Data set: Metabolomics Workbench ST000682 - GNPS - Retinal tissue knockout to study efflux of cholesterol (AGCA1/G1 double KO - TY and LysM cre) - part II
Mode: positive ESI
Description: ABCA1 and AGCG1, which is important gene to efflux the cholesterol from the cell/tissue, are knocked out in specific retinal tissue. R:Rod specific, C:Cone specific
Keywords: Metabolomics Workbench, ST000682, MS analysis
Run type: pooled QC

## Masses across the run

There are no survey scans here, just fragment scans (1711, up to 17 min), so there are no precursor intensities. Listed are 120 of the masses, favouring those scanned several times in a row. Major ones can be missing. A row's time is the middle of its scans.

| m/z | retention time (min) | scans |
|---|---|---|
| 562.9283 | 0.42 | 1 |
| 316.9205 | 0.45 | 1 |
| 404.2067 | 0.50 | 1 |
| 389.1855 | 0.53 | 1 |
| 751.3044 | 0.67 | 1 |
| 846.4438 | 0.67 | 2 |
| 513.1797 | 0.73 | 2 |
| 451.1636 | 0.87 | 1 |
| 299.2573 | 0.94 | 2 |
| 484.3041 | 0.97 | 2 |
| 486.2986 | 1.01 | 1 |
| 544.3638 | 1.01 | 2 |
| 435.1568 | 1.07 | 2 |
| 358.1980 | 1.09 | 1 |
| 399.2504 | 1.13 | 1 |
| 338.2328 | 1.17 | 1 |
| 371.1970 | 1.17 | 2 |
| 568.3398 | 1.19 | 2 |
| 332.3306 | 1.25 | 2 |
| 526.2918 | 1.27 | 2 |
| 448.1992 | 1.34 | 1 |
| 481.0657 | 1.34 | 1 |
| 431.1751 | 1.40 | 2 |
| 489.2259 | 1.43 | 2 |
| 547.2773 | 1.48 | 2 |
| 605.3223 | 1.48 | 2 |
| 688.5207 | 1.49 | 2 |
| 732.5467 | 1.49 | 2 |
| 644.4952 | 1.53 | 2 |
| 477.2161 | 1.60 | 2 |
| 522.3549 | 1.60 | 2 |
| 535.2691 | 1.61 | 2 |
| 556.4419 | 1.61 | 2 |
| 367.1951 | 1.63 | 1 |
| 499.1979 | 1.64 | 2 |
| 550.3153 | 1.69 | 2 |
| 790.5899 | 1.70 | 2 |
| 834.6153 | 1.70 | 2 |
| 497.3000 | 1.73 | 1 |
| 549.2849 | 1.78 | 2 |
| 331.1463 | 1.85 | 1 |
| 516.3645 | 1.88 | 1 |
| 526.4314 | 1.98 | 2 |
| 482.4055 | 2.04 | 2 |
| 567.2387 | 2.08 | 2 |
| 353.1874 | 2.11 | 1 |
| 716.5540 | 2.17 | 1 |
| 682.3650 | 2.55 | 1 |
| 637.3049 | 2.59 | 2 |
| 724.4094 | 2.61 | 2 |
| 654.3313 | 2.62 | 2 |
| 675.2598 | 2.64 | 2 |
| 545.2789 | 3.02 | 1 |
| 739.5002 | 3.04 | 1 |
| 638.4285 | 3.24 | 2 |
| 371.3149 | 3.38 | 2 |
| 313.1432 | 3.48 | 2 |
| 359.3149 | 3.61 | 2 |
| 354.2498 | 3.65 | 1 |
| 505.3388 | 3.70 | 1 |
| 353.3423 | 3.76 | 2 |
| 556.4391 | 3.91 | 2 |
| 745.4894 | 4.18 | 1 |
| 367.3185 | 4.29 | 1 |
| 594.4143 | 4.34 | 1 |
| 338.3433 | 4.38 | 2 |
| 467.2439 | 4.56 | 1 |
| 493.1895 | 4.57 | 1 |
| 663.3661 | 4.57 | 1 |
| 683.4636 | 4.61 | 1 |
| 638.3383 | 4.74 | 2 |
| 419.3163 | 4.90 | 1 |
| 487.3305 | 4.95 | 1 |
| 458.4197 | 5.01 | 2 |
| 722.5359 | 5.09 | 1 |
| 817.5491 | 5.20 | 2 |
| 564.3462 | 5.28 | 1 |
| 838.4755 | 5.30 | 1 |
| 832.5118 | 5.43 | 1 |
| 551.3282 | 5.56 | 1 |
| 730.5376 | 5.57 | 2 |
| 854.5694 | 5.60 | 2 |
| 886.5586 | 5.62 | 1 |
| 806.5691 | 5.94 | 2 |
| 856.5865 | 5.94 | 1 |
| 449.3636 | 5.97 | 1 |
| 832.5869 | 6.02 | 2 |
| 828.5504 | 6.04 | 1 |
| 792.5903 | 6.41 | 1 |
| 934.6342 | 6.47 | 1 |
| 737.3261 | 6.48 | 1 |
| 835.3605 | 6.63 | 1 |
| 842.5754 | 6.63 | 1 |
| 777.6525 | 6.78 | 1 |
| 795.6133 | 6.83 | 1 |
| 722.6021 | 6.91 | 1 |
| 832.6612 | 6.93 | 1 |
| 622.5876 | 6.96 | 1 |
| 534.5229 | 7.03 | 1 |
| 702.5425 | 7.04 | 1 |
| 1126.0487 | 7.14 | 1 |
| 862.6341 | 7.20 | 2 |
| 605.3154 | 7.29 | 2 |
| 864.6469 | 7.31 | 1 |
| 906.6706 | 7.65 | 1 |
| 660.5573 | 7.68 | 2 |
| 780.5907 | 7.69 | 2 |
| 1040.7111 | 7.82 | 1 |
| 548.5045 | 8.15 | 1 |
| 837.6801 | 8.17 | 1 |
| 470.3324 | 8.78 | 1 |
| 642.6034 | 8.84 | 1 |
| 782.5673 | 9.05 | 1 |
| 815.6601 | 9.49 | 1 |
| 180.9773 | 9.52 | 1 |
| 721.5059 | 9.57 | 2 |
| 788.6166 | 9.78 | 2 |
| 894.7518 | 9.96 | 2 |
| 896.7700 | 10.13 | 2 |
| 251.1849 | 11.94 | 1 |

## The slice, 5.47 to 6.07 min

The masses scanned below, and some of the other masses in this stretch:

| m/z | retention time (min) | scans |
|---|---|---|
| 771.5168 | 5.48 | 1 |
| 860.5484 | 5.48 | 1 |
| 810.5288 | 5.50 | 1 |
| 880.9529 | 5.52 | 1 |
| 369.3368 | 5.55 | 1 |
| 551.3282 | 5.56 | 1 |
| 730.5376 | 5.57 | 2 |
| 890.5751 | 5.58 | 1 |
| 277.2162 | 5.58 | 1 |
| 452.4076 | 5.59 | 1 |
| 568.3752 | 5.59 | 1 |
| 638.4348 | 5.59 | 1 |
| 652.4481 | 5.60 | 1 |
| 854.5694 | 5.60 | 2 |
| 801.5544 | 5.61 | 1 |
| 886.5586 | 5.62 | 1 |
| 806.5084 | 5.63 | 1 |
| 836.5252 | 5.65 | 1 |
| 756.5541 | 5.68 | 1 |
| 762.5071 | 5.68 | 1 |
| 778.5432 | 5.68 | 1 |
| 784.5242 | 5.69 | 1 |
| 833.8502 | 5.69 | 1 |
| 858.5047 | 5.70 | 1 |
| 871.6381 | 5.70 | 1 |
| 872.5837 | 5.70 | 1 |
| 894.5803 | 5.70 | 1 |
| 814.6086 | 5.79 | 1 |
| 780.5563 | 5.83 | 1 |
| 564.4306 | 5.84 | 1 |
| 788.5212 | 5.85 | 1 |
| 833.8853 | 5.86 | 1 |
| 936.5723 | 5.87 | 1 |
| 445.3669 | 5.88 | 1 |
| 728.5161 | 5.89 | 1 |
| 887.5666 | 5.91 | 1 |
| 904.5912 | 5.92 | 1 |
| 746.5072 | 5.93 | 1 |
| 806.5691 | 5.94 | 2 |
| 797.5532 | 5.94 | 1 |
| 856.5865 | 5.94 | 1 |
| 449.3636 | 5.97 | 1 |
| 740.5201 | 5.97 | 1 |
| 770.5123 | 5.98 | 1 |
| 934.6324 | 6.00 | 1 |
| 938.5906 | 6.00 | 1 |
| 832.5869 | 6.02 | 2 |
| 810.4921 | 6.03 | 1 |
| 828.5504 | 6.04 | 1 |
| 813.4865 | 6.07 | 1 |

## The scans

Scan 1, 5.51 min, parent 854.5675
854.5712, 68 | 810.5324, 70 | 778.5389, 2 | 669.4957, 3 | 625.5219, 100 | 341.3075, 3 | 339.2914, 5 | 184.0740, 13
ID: Ion formula probably C50H81NO8P+. This scan alone may not settle the call. (p = 0.77).
Annotated peaks:
- 184.0740 = C5H15NO4P+
- 339.2914 = C21H39O3+
- 854.5712 = precursor

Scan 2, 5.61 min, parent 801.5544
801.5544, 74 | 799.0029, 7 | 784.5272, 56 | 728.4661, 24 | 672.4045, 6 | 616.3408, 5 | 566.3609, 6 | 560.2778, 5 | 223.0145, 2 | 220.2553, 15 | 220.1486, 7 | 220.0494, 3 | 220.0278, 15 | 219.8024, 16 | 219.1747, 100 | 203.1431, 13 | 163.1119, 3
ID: Tentatively Irganox 3114, CC(C)(C)c1cc(Cn2c(=O)n(Cc3cc(C(C)(C)C)c(O)c(C(C)(C)C)c3)c(=O)n(Cc3cc(C(C)(C)C)c(O)c(C(C)(C)C)c3)c2=O)cc(C(C)(C)C)c1O (C48H69N3O6, [M+NH4]+). (p = 0.65).
Annotated peaks:
- 203.1431 = C14H19O+
- 219.1747 = C15H23O+
- 560.2778 = C32H38N3O6+
- 616.3408 = C36H46N3O6+
- 672.4045 = C40H54N3O6+
- 728.4661 = C44H62N3O6+ (C4H11N lost)
- 784.5272 = C48H70N3O6+ (NH3 lost)
- 801.5544 = precursor
Ranked candidates for C48H69N3O6 [M+NH4]+:
- Irganox 3114, CC(C)(C)c1cc(Cn2c(=O)n(Cc3cc(C(C)(C)C)c(O)c(C(C)(C)C)c3)c(=O)n(Cc3cc(C(C)(C)C)c(O)c(C(C)(C)C)c3)c2=O)cc(C(C)(C)C)c1O: 0.65
- none of these: 0.35

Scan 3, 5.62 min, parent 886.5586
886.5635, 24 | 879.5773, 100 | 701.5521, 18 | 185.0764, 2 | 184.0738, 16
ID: Ion formula probably C50H81NO10P+. Some main peaks are unassigned, so the spectrum may be mixed.

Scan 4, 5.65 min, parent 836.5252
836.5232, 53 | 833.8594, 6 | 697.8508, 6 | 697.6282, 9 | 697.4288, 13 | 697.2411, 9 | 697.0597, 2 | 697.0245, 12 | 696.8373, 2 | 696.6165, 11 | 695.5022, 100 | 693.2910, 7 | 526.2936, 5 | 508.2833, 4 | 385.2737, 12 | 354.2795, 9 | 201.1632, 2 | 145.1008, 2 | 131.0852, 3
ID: PE 44:12, C49H74NO8P, [M+H]+; phosphatidylethanolamine by its class-specific fragments.

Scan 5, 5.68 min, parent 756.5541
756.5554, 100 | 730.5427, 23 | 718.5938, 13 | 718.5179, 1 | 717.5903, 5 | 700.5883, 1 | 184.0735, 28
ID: Level 3: PC 34:3 | C42H78NO8P | [M+H]+. Sum composition; the individual chains are not resolved.
Annotated peaks:
- 184.0735 = C5H15NO4P+
- 730.5427 = C40H77NO8P+ (C2H2 lost)
- 756.5554 = precursor

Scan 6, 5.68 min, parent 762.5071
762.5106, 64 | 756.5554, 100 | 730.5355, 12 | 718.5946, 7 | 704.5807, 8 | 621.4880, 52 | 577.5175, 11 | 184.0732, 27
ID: Ion formula probably C43H73NO8P+.

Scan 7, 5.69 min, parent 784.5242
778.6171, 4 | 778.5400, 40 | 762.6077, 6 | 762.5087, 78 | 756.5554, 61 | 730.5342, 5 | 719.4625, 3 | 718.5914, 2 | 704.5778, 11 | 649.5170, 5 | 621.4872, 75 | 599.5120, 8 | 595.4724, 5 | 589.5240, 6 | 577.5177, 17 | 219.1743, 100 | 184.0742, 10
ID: Appears at about the same time as scan 2, and together they fit one molecule, C48H69N3O6, as [M+NH4]+ there and [M+H]+ here. So this ion is probably C48H70N3O6+.

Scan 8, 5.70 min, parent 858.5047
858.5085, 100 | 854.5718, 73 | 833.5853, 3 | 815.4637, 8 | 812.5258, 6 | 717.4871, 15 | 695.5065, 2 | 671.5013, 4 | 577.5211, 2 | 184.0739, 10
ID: Comes out with scan 4, and together they fit one molecule, C49H74NO8P, as [M+H]+ there and [M+Na]+ here. So this ion is probably C49H74NNaO8P+.

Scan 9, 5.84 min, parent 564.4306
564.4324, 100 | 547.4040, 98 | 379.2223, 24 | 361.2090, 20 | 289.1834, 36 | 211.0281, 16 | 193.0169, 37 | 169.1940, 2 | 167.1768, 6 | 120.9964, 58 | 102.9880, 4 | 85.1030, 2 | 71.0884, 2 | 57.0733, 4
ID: Tentatively Propanoic acid, 3,3'-sulfonylbis-, didodecyl ester, CCCCCCCCCCCCOC(=O)CCS(=O)(=O)CCC(=O)OCCCCCCCCCCCC or a related isomer (C30H58O6S, [M+NH4]+). (p = 0.61).
Annotated peaks:
- 120.9964 = C3H5O3S+
- 193.0169 = C6H9O5S+
- 211.0281 = C6H11O6S+
- 289.1834 = C15H29O3S+
- 547.4040 = C30H59O6S+ (NH3 lost)
- 564.4324 = precursor

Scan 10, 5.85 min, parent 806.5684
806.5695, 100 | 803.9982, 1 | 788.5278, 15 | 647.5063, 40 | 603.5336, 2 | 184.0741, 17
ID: A weak lead: PC 38:6, C46H80NO8P, [M+H]+. (p = 0.58).
Annotated peaks:
- 184.0741 = C5H15NO4P+
- 806.5695 = precursor

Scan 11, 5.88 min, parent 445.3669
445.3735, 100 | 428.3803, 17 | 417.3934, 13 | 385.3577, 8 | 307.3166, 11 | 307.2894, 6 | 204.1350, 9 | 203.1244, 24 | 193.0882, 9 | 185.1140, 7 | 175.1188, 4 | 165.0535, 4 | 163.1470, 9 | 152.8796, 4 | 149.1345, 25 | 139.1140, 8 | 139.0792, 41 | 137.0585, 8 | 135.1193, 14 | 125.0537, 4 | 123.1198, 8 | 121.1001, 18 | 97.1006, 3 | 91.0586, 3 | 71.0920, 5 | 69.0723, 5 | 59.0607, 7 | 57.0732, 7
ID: Small ions: 97.1006 C7H13+, 59.0607 C2H7N2+. No confident formula. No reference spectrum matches.

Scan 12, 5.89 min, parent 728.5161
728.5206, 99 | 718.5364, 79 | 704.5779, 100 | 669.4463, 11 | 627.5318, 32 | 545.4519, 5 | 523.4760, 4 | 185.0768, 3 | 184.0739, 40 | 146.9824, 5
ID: Ion formula probably C38H76NNaO8P+. This scan alone may not settle the call.

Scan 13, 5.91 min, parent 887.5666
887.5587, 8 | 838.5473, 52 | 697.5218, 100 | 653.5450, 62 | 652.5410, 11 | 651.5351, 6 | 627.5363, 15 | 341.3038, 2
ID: Ion formula probably C47H84O13P+. (p = 0.63).
Annotated peaks:
- 627.5363 = C41H71O4+
- 887.5587 = precursor

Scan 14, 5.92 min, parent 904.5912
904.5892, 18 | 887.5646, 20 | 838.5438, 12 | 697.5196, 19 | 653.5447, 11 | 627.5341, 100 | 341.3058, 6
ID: PI 38:4, C47H83O13P, [M+NH4]+; phosphatidylinositol by its class-specific fragments.
Annotated peaks:
- 341.3058 = C21H41O3+
- 627.5341 = C41H71O4+
- 653.5447 = C36H78O7P+
- 697.5196 = C40H74O7P+
- 838.5438 = C42H81NO13P+ (C5H6 lost)
- 887.5646 = C47H84O13P+ (NH3 lost)
- 904.5892 = precursor

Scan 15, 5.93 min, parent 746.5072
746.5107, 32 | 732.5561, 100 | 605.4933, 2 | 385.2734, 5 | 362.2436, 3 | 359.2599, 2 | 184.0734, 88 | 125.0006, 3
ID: Ion formula probably C43H73NO7P+. This scan alone may not settle the call.

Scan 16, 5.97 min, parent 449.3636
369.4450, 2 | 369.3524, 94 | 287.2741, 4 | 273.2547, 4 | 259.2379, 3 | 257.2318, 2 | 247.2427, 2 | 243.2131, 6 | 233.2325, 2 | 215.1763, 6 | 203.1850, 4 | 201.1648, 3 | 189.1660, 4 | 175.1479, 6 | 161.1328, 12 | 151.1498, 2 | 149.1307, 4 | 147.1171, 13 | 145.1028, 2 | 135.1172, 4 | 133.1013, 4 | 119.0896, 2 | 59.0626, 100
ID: Ion formula probably C28H49O4+. (p = 0.80).
Annotated peaks:
- 133.1013 = C10H13+
- 135.1172 = C10H15+
- 147.1171 = C11H15+
- 161.1328 = C12H17+
- 175.1479 = C13H19+
- 287.2741 = C21H35+
- 369.3524 = C27H45+ (CH4O4 lost)

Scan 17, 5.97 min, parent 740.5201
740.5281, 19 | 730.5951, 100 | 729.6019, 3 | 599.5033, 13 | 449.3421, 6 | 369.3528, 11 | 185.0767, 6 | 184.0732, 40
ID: Ion formula probably C41H75NO8P+. Some main peaks are unassigned, so the spectrum may be mixed.

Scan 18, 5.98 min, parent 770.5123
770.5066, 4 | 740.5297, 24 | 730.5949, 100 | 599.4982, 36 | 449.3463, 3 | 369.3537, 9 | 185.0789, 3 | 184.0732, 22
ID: Ion formula probably C45H73NO7P+. Some main peaks are unassigned, so the spectrum may be mixed.

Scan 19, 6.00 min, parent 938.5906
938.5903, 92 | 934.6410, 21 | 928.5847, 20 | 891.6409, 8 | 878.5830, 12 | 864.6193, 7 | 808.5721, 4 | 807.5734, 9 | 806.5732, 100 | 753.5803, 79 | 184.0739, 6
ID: A weak lead: PS 48:11, C54H84NO10P, [M+H]+.

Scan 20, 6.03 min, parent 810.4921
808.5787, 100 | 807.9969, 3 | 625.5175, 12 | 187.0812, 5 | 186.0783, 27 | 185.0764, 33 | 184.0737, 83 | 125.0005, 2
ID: Ion formula probably C43H73NO11P+.

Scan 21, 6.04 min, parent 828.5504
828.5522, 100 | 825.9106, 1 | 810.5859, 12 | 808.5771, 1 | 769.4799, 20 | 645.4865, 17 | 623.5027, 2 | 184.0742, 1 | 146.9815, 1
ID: Likely formula C46H80NO8P ([M+Na]+, ion C46H80NNaO8P+). (p = 0.89).
Annotated peaks:
- 769.4799 = C43H71NaO8P+ (C3H9N lost)
- 828.5522 = precursor

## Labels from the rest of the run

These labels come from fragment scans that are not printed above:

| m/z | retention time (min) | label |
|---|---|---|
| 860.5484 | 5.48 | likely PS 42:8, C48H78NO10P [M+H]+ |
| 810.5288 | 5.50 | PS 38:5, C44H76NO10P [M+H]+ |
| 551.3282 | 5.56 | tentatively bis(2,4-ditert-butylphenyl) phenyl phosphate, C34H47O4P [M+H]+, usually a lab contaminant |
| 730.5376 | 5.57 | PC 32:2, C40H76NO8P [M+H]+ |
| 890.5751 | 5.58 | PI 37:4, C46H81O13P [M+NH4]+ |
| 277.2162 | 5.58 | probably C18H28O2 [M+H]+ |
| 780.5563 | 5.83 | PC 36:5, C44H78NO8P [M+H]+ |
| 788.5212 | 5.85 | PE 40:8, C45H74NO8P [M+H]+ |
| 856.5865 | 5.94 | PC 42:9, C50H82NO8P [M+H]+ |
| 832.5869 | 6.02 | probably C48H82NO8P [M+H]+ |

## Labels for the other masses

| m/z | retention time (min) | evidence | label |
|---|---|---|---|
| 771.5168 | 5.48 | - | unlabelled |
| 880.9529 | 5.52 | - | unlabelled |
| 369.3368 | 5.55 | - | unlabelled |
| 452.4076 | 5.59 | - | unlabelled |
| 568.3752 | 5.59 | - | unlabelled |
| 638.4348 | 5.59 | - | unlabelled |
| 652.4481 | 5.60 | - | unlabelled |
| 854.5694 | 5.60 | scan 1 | tentatively C50H81NO8P+ |
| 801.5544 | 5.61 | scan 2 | tentatively Irganox 3114, C48H69N3O6 [M+NH4]+, usually a lab contaminant |
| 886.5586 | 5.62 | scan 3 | tentatively C50H81NO10P+ (the spectrum may be mixed) |
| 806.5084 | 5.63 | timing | probably [M+Na]+ of the molecule that gives 801.5544 (tentatively Irganox 3114), usually a lab contaminant |
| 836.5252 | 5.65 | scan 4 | PE 44:12, C49H74NO8P [M+H]+ |
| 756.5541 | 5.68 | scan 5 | PC 34:3, C42H78NO8P [M+H]+ |
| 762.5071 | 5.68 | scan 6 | tentatively C43H73NO8P+ |
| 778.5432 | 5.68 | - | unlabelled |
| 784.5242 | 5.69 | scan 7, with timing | probably [M+H]+ of the molecule that gives 801.5544 (tentatively Irganox 3114), usually a lab contaminant |
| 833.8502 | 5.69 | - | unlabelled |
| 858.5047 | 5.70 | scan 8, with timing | probably [M+Na]+ of the molecule that gives 836.5252 (PE 44:12) |
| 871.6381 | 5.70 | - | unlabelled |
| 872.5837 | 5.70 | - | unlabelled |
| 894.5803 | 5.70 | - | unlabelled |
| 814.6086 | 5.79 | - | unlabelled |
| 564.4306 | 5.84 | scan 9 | tentatively Propanoic acid, 3,3'-sulfonylbis-, didodecyl ester or an isomer, C30H58O6S [M+NH4]+, usually a lab contaminant |
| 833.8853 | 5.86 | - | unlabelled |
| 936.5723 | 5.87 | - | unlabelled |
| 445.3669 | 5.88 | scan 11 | unlabelled |
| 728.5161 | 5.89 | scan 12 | tentatively C38H76NNaO8P+ |
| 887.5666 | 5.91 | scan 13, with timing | probably [M+H]+ of the molecule that gives 904.5912 (PI 38:4) |
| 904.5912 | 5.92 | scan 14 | PI 38:4, C47H83O13P [M+NH4]+ |
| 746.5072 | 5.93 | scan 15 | tentatively C43H73NO7P+ |
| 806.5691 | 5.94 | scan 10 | tentatively PC 38:6, C46H80NO8P [M+H]+ |
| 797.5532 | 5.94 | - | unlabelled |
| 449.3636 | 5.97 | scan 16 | tentatively C28H49O4+ |
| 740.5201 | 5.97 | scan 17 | tentatively C41H75NO8P+ (the spectrum may be mixed) |
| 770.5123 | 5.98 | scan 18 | tentatively C45H73NO7P+ (the spectrum may be mixed) |
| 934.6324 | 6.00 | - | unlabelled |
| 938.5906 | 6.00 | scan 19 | tentatively PS 48:11, C54H84NO10P [M+H]+ |
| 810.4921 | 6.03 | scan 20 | tentatively C43H73NO11P+ |
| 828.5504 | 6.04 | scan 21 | probably C46H80NO8P [M+Na]+ |
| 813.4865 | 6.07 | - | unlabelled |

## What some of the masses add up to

- At 5.61 min, 3 masses probably come from one molecule, tentatively Irganox 3114 (C48H69N3O6), usually a lab contaminant: 801.5544 [M+NH4]+, 784.5242 [M+H]+ and 806.5084 [M+Na]+.
- At 5.65 min, 2 masses probably come from one molecule, PE 44:12 (C49H74NO8P): 836.5252 [M+H]+ and 858.5047 [M+Na]+.
- At 5.92 min, 2 masses probably come from one molecule, PI 38:4 (C47H83O13P): 904.5912 [M+NH4]+ and 887.5666 [M+H]+.